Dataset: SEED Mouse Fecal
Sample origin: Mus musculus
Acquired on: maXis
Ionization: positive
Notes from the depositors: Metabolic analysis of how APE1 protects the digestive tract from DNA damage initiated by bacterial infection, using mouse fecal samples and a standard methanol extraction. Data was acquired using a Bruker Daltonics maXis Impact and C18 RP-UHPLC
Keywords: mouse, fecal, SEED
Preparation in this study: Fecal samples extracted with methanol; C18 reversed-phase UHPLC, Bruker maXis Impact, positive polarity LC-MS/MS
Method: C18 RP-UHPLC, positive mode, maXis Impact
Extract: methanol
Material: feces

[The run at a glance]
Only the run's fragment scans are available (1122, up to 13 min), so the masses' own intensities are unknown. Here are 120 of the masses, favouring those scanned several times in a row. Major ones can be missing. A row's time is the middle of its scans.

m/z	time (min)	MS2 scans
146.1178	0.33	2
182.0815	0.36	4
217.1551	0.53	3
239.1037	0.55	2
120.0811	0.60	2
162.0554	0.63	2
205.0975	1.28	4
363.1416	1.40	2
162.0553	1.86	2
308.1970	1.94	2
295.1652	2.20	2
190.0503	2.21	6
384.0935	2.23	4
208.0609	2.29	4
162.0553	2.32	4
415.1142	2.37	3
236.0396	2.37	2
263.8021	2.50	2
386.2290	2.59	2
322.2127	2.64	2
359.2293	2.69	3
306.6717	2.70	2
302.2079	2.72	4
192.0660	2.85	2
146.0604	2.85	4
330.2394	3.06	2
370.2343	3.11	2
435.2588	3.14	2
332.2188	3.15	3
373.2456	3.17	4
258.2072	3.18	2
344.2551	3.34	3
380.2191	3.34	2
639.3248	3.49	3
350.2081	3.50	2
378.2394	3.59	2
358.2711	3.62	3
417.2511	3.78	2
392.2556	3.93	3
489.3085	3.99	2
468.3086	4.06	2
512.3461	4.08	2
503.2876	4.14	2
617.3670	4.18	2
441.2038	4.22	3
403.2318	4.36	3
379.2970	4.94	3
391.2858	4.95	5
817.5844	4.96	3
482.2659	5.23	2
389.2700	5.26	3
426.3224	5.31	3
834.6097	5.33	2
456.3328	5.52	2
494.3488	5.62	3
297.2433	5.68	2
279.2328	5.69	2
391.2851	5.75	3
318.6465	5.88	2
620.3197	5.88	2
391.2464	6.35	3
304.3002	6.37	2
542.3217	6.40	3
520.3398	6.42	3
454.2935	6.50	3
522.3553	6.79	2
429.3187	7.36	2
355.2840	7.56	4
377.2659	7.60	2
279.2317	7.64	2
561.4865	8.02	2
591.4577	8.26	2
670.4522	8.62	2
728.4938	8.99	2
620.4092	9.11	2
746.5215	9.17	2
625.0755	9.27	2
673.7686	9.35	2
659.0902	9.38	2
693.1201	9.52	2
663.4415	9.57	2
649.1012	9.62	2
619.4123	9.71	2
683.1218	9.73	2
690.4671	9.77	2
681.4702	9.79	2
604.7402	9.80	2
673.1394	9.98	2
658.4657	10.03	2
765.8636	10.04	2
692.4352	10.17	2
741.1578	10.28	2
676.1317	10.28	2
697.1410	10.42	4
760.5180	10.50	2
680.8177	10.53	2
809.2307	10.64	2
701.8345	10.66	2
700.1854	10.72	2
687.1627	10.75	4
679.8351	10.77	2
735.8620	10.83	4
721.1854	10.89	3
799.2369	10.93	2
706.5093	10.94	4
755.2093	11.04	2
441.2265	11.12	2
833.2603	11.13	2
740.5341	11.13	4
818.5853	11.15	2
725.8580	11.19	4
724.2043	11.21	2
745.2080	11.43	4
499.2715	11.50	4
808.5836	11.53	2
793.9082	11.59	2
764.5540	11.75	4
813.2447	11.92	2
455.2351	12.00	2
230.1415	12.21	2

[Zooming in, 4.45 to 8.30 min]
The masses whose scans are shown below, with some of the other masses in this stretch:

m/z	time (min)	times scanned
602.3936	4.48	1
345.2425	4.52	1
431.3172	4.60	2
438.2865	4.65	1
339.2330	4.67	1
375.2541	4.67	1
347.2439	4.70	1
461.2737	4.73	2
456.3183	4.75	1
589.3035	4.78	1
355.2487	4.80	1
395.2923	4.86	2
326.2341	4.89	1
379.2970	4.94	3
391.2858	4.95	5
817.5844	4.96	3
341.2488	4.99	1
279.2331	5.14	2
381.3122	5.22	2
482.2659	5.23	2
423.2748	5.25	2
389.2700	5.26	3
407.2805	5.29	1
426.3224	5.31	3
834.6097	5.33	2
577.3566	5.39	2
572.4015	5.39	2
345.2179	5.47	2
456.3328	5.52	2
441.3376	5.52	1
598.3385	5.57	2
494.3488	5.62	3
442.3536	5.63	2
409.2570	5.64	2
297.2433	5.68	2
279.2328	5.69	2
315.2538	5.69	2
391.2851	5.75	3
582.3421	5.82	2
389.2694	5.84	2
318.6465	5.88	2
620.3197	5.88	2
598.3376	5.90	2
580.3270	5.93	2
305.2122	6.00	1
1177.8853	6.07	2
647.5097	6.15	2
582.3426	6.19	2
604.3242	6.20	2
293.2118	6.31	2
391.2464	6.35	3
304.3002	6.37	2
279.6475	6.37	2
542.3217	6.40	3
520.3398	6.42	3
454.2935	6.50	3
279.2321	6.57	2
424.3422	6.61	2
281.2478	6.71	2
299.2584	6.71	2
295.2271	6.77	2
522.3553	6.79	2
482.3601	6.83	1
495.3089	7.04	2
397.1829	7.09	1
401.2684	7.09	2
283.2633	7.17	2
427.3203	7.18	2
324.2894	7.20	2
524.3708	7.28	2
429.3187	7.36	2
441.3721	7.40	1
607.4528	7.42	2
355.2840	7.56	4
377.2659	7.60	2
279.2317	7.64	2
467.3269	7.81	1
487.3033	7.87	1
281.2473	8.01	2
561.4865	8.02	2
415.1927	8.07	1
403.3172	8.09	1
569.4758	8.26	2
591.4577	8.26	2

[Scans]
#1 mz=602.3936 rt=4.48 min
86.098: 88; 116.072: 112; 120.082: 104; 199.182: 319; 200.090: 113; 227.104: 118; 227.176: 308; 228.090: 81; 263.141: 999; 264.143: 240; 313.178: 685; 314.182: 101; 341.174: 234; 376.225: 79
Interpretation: Ion C32H52N5O6+, likely [M+H]+ of C32H51N5O6; structure open. (p = 0.94).
Peaks: 116.072: C5H10NO2+ | 120.082: C8H10N+ | 199.182: C11H23N2O+ | 200.090: C7H12N4O3+• | 227.104: C10H15N2O4+ | 227.176: C12H23N2O2+ | 263.141: C14H19N2O3+ | 313.178: C15H25N2O5+ | 341.174: C19H23N3O3+• | 376.225: C20H30N3O4+

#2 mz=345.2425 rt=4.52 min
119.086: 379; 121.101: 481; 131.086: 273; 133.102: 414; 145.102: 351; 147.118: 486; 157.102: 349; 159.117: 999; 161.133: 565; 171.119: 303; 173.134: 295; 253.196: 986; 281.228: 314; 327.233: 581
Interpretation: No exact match. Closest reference: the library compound, CC1(C(=O)O)CCCC2(C)C1CCC13CC(CCC21)C1(CO)OC31 ([M+H-H2O]+ 317.2111), shifted by +28.0313 (+C2H4). Ion formula C22H33O3+. Treat the relationship as a lead only.
Peaks: 119.086: C9H11+ | 121.101: C9H13+ | 131.086: C10H11+ | 133.102: C10H13+ | 145.102: C11H13+ | 147.118: C11H15+ | 157.102: C12H13+ | 159.117: C12H15+ | 161.133: C12H17+ | 173.134: C13H17+ | 253.196: C19H25+ (C3H8O3 lost) | 281.228: C21H29+ (CH2O2 + H2O lost) | 327.233: C22H31O2+ (H2O lost)

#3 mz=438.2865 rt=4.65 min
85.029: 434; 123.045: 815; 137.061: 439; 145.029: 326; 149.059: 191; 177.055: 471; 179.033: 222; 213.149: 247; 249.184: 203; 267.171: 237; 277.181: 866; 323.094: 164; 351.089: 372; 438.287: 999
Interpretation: Level 3: CAR 17:4;O2 | C24H39NO6 | [M+H]+.
Peaks: 85.029: C4H5O2+ | 123.045: C7H7O2+ | 137.061: C8H9O2+ | 145.029: C9H5O2+ | 177.055: C10H9O3+ | 213.149: C12H21O3+ | 277.181: C17H25O3+ | 438.287: C24H40NO6+ (precursor)

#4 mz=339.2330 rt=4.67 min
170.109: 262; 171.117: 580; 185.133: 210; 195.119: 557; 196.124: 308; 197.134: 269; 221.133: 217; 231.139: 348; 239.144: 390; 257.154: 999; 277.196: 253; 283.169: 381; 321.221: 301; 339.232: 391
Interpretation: Composition C23H31O2+; not identified further. (p = 0.93).
Peaks: 170.109: C13H14+• | 171.117: C13H15+ | 185.133: C14H17+ | 196.124: C15H16+• | 221.133: C17H17+ | 231.139: C15H19O2+ | 239.144: C17H19O+ | 257.154: C17H21O2+ (C6H10 lost) | 277.196: C21H25+ (C2H6O2 lost) | 283.169: C19H23O2+ (C4H8 lost) | 321.221: C23H29O+ (H2O lost) | 339.232: C23H31O2+ (precursor)

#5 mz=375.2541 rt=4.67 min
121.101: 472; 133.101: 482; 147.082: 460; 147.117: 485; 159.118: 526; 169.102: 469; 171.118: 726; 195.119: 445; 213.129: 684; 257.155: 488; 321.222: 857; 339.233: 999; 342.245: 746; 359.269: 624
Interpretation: Composition C23H35O4+; not identified further. (p = 0.97).
Peaks: 121.101: C9H13+ | 133.101: C10H13+ | 147.117: C11H15+ | 159.118: C12H15+ | 169.102: C13H13+ | 171.118: C13H15+ | 213.129: C15H17O+ | 257.155: C17H21O2+ | 321.222: C23H29O+ (3 H2O lost) | 339.233: C23H31O2+ (2 H2O lost)
Possible structures for C23H34O4 [M+H]+ (probability): Calcitroate, C=C1C(=CC=C2CCCC3(C)C2CCC3C(C)CC(=O)O)CC(O)CC1O: 7% | Digitoxigenin, CC12CCC(O)CC1CCC1C2CCC2(C)C(C3=CC(=O)OC3)CCC12O: 4% | something else: 89%

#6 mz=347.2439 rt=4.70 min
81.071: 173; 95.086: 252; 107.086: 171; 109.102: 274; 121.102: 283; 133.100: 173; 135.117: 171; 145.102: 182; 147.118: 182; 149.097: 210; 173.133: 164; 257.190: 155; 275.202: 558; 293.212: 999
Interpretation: Ion C18H35O6+, likely [M+H]+ of C18H34O6; structure open. (p = 0.99).
Peaks: 81.071: C6H9+ | 95.086: C7H11+ | 107.086: C8H11+ | 109.102: C8H13+ | 121.102: C9H13+ | 135.117: C10H15+ | 145.102: C11H13+ | 147.118: C11H15+ | 149.097: C10H13O+ | 173.133: C13H17+ | 257.190: C18H25O+ | 275.202: C18H27O2+ | 293.212: C18H29O3+ (3 H2O lost)

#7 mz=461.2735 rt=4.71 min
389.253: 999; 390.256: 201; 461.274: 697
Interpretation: Ion C21H42NaO9+, likely [M+Na]+ of C21H42O9; structure open. (p = 0.78).
Possible structures for C21H42O9 [M+Na]+ (probability): CC(O)COC(C)COC(C)COC(C)COC(C)COC(C)COCCC(=O)O: 24% | CC(O)COC(C)COC(C)COC(C)COC(C)COC(C)COC(C)C(=O)O (in silico): 11% | something else: 65%

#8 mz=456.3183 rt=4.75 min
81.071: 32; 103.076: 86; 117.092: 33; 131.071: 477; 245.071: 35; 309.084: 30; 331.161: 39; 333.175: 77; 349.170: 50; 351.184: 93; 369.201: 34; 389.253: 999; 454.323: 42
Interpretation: Elutes with scan 7, and together they fit one molecule, C21H42O9, as [M+Na]+ there and [M+NH4]+ here. The ion is then C21H46NO9+.
Peaks: 103.076: C5H11O2+ | 131.071: C6H11O3+ | 389.253: C20H37O7+

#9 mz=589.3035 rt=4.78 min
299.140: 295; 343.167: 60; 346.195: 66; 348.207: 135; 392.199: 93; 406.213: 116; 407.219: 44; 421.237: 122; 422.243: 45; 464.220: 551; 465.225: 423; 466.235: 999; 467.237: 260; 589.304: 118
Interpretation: Ion C33H41N4O6+, likely [M+H]+ of C33H40N4O6; structure open. (p = 0.86).
Peaks: 299.140: C17H19N2O3+ | 343.167: C19H23N2O4+ | 348.207: C22H26N3O+ | 392.199: C23H26N3O3+ | 406.213: C24H28N3O3+ | 464.220: C26H30N3O5+ | 465.225: C26H31N3O5+• | 466.235: C26H32N3O5+ | 589.304: C33H41N4O6+ (precursor)
Possible structures for C33H40N4O6 [M+H]+ (probability): CC=C1C(=CC2=NC(=Cc3[nH]c(CC4NC(=O)C(CC)=C4C)c(C)c3CCC(=O)O)C(CCC(=O)O)=C2C)NC(=O)C1C (in silico): 13% | something else: 87%

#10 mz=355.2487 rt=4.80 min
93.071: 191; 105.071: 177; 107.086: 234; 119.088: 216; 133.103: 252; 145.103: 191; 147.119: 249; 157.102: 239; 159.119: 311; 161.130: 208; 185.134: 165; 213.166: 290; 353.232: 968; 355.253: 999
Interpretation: Small ions: 157.102 C12H13+, 107.086 C8H11+, 105.071 C8H9+, 93.071 C7H9+. No formula scored well. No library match.

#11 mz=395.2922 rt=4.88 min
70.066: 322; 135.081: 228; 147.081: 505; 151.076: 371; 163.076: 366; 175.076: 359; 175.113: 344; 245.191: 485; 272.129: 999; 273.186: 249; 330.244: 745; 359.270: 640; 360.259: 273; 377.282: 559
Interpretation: Ion C22H39N2O4+, likely [M+H]+ of C22H38N2O4; structure open. A better scan would help confirm this. (p = 0.72).
Peaks: 70.066: C4H8N+ | 135.081: C9H11O+ | 147.081: C10H11O+ | 151.076: C9H11O2+ | 163.076: C10H11O2+ | 175.076: C11H11O2+ | 245.191: C17H25O+ | 330.244: C21H32NO2+ | 359.270: C22H35N2O2+ (2 H2O lost) | 377.282: C22H37N2O3+ (H2O lost)

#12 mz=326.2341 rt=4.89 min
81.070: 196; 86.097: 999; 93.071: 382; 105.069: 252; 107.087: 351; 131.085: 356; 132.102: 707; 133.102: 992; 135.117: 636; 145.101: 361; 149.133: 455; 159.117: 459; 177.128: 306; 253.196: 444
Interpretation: Best ion formula, uncertain: C18H32NO4+. A better scan would help confirm this. (p = 0.90).
Peaks: 81.070: C6H9+ | 86.097: C5H12N+ | 93.071: C7H9+ | 107.087: C8H11+ | 131.085: C10H11+ | 132.102: C6H14NO2+ | 133.102: C10H13+ | 135.117: C10H15+ | 149.133: C11H17+ | 159.117: C12H15+ | 177.128: C12H17O+

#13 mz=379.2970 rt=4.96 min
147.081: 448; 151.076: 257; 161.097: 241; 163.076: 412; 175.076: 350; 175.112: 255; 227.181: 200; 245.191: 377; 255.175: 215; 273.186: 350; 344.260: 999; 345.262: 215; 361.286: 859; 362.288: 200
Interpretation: Best ion formula, uncertain: C22H39N2O3+. (p = 0.54).
Peaks: 147.081: C10H11O+ | 151.076: C9H11O2+ | 161.097: C11H13O+ | 163.076: C10H11O2+ | 175.076: C11H11O2+ | 175.112: C12H15O+ | 245.191: C17H25O+ | 344.260: C22H34NO2+ (H2O + NH3 lost) | 361.286: C22H37N2O2+ (H2O lost)

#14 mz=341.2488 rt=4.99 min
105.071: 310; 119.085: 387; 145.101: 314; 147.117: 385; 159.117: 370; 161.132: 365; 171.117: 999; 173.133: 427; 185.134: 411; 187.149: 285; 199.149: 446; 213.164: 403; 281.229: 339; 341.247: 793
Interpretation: Composition C23H33O2+; not identified further. (p = 1.00).
Peaks: 105.071: C8H9+ | 119.085: C9H11+ | 145.101: C11H13+ | 147.117: C11H15+ | 159.117: C12H15+ | 161.132: C12H17+ | 171.117: C13H15+ | 173.133: C13H17+ | 185.134: C14H17+ | 187.149: C14H19+ | 199.149: C15H19+ | 213.164: C16H21+ | 341.247: C23H33O2+ (precursor)

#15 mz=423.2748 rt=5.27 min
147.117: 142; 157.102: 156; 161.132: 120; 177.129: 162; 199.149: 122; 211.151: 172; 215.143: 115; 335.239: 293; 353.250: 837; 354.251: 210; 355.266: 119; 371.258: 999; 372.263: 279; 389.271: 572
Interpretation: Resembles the [M+H]+ spectrum of 3alpha,6beta,7beta,12alpha-Tetrahydroxy-5beta-cholan-24-oic Acid (CC(CCC(=O)O)C1CCC2C3C(O)C(O)C4CC(O)CCC4(C)C3CC(O)C12C, m/z 425.2898); the precursor differs by -H2. Likely C24H38O6, observed as [M+H]+. The formula is firmer than the structure.
Peaks: 147.117: C11H15+ | 157.102: C12H13+ | 161.132: C12H17+ | 199.149: C15H19+

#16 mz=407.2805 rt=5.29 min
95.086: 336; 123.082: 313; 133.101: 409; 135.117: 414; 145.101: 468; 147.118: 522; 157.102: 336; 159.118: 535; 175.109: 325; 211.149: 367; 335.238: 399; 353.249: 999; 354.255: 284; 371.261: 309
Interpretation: Composition C24H39O5+; not identified further. (p = 1.00).
Peaks: 95.086: C7H11+ | 133.101: C10H13+ | 135.117: C10H15+ | 147.118: C11H15+ | 157.102: C12H13+ | 159.118: C12H15+ | 211.149: C16H19+ | 335.238: C24H31O+ | 353.249: C24H33O2+ (3 H2O lost) | 371.261: C24H35O3+ (2 H2O lost)

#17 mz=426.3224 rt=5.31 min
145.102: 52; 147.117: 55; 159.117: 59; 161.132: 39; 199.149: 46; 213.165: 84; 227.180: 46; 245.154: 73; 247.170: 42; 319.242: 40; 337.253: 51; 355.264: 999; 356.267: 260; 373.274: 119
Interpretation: Tentative: cholic acid (C24H40O5, [M+NH4]+), OC1CC2CC(O)CCC2(C)C2CC(O)C3(C)C(C(C)CCC(=O)O)CCC3C12, or a close isomer.
Peaks: 145.102: C11H13+ | 147.117: C11H15+ | 159.117: C12H15+ | 161.132: C12H17+ | 199.149: C15H19+ | 213.165: C16H21+ | 227.180: C17H23+ | 337.253: C24H33O+ | 355.264: C24H35O2+ | 373.274: C24H37O3+ (2 H2O + NH3 lost)

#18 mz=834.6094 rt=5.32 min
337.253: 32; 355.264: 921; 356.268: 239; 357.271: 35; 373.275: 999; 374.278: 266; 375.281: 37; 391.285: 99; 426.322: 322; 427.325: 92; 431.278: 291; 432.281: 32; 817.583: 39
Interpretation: Appears at about the same time as scan 17, and the two masses fit one molecule, C24H40O5, as [M+NH4]+ there and [2M+NH4]+ here. So this ion is probably C48H84NO10+.
Peaks: 355.264: C24H35O2+ | 373.275: C24H37O3+ | 391.285: C24H39O4+ | 426.322: C24H44NO5+

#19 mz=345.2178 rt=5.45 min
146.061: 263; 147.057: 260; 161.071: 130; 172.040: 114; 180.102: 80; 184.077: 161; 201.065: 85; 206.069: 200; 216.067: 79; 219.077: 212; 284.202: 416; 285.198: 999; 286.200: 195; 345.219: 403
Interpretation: Ion C20H29N2O3+, likely [M+H]+ of C20H28N2O3; structure open. (p = 0.84).
Peaks: 146.061: C9H8NO+ | 161.071: C9H9N2O+ | 172.040: C10H6NO2+ | 180.102: C10H14NO2+ | 184.077: C12H10NO+ | 201.065: C11H9N2O2+ | 206.069: C10H10N2O3+• | 216.067: C12H10NO3+ | 219.077: C11H11N2O3+ | 284.202: C19H26NO+ (CH3NO2 lost) | 285.198: C18H25N2O+ (C2H4O2 lost) | 345.219: C20H29N2O3+ (precursor)

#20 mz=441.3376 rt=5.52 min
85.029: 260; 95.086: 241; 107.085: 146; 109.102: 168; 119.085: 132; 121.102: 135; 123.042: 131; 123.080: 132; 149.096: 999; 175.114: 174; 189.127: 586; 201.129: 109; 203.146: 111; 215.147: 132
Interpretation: Composition C29H45O3+; not identified further. (p = 0.99).
Peaks: 85.029: C4H5O2+ | 95.086: C7H11+ | 107.085: C8H11+ | 109.102: C8H13+ | 119.085: C9H11+ | 121.102: C9H13+ | 123.080: C8H11O+ | 149.096: C10H13O+ | 189.127: C13H17O+ | 201.129: C14H17O+

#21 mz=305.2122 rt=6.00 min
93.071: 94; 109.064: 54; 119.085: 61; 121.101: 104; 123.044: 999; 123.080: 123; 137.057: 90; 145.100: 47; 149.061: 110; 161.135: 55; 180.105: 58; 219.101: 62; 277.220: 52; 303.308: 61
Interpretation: Ion C19H29O3+, likely [M+H]+ of C19H28O3; structure open. (p = 0.70).
Peaks: 93.071: C7H9+ | 119.085: C9H11+ | 121.101: C9H13+ | 123.044: C7H7O2+ | 123.080: C8H11O+ | 219.101: C13H15O3+ (C6H14 lost)

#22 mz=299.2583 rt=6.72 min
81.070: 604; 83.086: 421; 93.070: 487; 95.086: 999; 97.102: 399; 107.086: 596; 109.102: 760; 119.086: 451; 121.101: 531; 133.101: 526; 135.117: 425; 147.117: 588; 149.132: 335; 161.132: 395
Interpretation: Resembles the [M+H]+ spectrum of FA 18:2 (m/z 281.2475); the precursor differs by +H2O. That gives C18H35O3+. Reads as water added: a hydrated form, or a less dehydrated ion of the same compound. Treat the relationship as a lead only.
Peaks: 81.070: C6H9+ | 83.086: C6H11+ | 93.070: C7H9+ | 95.086: C7H11+ | 97.102: C7H13+ | 107.086: C8H11+ | 109.102: C8H13+ | 119.086: C9H11+ | 121.101: C9H13+ | 133.101: C10H13+ | 135.117: C10H15+ | 147.117: C11H15+ | 149.132: C11H17+ | 161.132: C12H17+

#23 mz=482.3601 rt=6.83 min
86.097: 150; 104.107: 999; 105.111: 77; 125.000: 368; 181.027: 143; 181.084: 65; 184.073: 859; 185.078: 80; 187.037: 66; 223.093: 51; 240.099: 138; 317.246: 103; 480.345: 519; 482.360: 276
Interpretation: [M+H]+ of C24H52NO6P. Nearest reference: LPC O-16:0; the fit is partial.
Peaks: 104.107: C5H14NO+ | 125.000: C2H6O4P+ | 181.027: C5H10O5P+ | 184.073: C5H15NO4P+ | 482.360: C24H53NO6P+ (precursor)

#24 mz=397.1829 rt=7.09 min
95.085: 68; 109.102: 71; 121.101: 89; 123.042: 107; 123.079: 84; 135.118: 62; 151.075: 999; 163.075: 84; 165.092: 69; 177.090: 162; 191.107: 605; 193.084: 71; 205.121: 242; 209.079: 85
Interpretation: Small ions: 135.118 C10H15+, 121.101 C9H13+, 109.102 C8H13+, 95.085 C7H11+. No formula scored well. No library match.

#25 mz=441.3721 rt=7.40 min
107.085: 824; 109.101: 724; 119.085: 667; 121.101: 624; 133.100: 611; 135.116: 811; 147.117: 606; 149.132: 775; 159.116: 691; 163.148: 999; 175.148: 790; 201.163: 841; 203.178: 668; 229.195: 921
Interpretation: Composition C30H49O2+; not identified further. (p = 1.00). Class: Prenol lipids.
Peaks: 107.085: C8H11+ | 109.101: C8H13+ | 119.085: C9H11+ | 121.101: C9H13+ | 147.117: C11H15+ | 149.132: C11H17+ | 163.148: C12H19+ | 175.148: C13H19+ | 201.163: C15H21+ | 229.195: C17H25+

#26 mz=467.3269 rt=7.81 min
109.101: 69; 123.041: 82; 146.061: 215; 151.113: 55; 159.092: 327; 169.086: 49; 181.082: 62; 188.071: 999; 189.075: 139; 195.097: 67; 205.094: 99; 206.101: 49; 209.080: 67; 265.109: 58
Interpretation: Tentatively the lipid FA 18:2 amide of tryptophan (C29H42N2O3, [M+H]+). A better scan would help confirm this. (p = 0.69).
Peaks: 109.101: C8H13+ | 146.061: C9H8NO+ | 151.113: C10H15O+ | 159.092: C10H11N2+ | 169.086: C9H13O3+ | 188.071: C11H10NO2+

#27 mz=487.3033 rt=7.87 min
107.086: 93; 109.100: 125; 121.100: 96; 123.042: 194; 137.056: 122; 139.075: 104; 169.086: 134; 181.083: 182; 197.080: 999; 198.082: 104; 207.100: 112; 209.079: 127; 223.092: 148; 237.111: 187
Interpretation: Small ions: 107.086 C8H11+. No formula scored well. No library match.

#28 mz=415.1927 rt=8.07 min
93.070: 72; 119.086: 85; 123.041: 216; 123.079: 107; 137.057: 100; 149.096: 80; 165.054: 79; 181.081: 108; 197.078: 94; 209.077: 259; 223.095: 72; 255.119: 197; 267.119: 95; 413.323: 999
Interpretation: Small ions: 119.086 C9H11+, 93.070 C7H9+. No formula scored well. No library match.

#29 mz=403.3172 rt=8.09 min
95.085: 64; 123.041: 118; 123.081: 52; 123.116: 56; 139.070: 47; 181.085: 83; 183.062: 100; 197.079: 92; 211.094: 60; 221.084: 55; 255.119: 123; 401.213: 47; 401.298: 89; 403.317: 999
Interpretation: Small ions: 123.081 C8H11O+, 95.085 C7H11+. No formula scored well. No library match.

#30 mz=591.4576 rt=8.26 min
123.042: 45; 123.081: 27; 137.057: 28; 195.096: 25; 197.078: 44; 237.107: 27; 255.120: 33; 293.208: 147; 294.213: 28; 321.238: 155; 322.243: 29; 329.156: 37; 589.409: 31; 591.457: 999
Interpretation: Small ions: 123.081 C8H11O+. No formula scored well. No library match.

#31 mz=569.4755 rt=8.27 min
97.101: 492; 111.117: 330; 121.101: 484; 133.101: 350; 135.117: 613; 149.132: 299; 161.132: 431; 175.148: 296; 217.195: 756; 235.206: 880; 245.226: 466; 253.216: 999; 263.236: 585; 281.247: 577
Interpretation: Best ion formula, uncertain: C34H65O6+. This ion alone may not settle the call. (p = 0.62).
Peaks: 97.101: C7H13+ | 111.117: C8H15+ | 121.101: C9H13+ | 133.101: C10H13+ | 135.117: C10H15+ | 149.132: C11H17+ | 161.132: C12H17+ | 217.195: C16H25+ | 235.206: C16H27O+ | 245.226: C18H29+ | 253.216: C16H29O2+ | 263.236: C18H31O+ | 281.247: C18H33O2+

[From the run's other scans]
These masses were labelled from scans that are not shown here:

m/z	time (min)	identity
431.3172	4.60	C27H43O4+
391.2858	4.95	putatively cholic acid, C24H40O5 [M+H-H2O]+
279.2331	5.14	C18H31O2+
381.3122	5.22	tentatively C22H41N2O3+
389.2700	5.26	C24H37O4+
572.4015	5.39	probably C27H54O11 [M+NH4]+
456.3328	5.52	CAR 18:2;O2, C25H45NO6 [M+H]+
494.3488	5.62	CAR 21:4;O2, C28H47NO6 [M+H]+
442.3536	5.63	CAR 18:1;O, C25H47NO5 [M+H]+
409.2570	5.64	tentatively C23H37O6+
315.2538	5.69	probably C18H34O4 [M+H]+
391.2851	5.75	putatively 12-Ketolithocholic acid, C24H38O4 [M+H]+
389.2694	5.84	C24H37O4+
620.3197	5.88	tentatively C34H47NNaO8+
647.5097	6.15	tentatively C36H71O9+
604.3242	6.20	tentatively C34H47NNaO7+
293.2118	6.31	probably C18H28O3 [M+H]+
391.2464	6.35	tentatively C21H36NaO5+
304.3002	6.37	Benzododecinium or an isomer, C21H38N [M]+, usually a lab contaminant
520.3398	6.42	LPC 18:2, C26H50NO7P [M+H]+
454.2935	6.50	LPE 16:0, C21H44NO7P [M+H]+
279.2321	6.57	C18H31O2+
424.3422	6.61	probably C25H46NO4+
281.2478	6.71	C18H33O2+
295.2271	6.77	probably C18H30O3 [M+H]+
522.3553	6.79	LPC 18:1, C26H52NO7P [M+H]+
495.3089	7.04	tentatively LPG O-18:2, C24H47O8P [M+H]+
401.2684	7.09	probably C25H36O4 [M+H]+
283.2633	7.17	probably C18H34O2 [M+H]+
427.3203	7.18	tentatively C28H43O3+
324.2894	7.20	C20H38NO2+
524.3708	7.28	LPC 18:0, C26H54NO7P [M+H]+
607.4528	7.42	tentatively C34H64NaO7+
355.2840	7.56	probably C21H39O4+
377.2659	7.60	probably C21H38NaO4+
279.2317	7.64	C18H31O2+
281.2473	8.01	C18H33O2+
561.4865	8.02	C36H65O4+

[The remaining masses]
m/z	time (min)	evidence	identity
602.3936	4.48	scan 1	probably C32H51N5O6 [M+H]+
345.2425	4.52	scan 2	C22H33O3+
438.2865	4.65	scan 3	CAR 17:4;O2, C24H39NO6 [M+H]+
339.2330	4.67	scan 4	C23H31O2+
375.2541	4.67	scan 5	C23H35O4+
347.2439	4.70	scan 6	probably C18H34O6 [M+H]+
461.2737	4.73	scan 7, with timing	probably [M+Na]+ of the molecule that gives 456.3183 (C21H42O9)
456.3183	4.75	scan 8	probably C21H42O9 [M+NH4]+
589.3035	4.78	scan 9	probably C33H40N4O6 [M+H]+
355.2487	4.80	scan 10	not assigned
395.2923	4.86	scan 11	probably C22H38N2O4 [M+H]+
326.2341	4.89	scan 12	tentatively C18H32NO4+
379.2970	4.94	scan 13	tentatively C22H39N2O3+
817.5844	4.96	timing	probably [2M+H]+ of the molecule that gives 391.2858 (putatively cholic acid)
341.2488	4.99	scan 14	C23H33O2+
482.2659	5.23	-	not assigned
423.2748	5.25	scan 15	probably C24H38O6 [M+H]+
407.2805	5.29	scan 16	C24H39O5+
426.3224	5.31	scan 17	tentatively cholic acid or an isomer, C24H40O5 [M+NH4]+
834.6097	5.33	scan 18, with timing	probably [2M+NH4]+ of the molecule that gives 426.3224 (tentatively cholic acid or an isomer)
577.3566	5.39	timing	probably [M+Na]+ of the molecule that gives 572.4015 (C27H54O11)
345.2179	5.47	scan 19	probably C20H28N2O3 [M+H]+
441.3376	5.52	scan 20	C29H45O3+
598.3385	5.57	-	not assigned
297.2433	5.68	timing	probably [M+H-H2O]+ of the molecule that gives 315.2538 (C18H34O4)
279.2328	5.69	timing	probably [M+H-2H2O]+ of the molecule that gives 315.2538 (C18H34O4)
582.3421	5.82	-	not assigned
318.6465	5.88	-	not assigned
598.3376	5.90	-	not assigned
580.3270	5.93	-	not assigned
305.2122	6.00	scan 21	probably C19H28O3 [M+H]+
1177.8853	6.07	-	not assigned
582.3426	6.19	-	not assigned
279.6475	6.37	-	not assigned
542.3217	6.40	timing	probably [M+Na]+ of the molecule that gives 520.3398 (LPC 18:2)
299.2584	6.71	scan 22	C18H35O3+
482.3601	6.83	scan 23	tentatively LPC O-16:0 or an isomer, C24H52NO6P [M+H]+
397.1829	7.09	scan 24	not assigned
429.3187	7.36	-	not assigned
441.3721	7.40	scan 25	C30H49O2+
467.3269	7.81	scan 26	tentatively FA 18:2 amide of tryptophan, C29H42N2O3 [M+H]+
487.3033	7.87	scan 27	not assigned
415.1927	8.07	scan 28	not assigned
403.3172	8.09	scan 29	not assigned
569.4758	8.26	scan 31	tentatively C34H65O6+
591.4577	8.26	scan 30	not assigned

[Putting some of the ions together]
- At 4.75 min, 2 masses probably come from one molecule, C21H42O9: 456.3183 [M+NH4]+ and 461.2737 [M+Na]+.
- At 4.95 min, 2 masses probably come from one molecule, putatively cholic acid (C24H40O5): 391.2858 [M+H-H2O]+ and 817.5844 [2M+H]+.
- At 5.31 min, 2 masses probably come from one molecule, tentatively cholic acid or an isomer (C24H40O5): 426.3224 [M+NH4]+ and 834.6097 [2M+NH4]+.
- At 5.39 min, 2 masses probably come from one molecule, C27H54O11: 572.4015 [M+NH4]+ and 577.3566 [M+Na]+.
- At 5.69 min, 3 masses probably come from one molecule, C18H34O4: 315.2538 [M+H]+, 297.2433 [M+H-H2O]+ and 279.2328 [M+H-2H2O]+.
- At 6.42 min, 2 masses probably come from one molecule, LPC 18:2 (C26H50NO7P): 520.3398 [M+H]+ and 542.3217 [M+Na]+.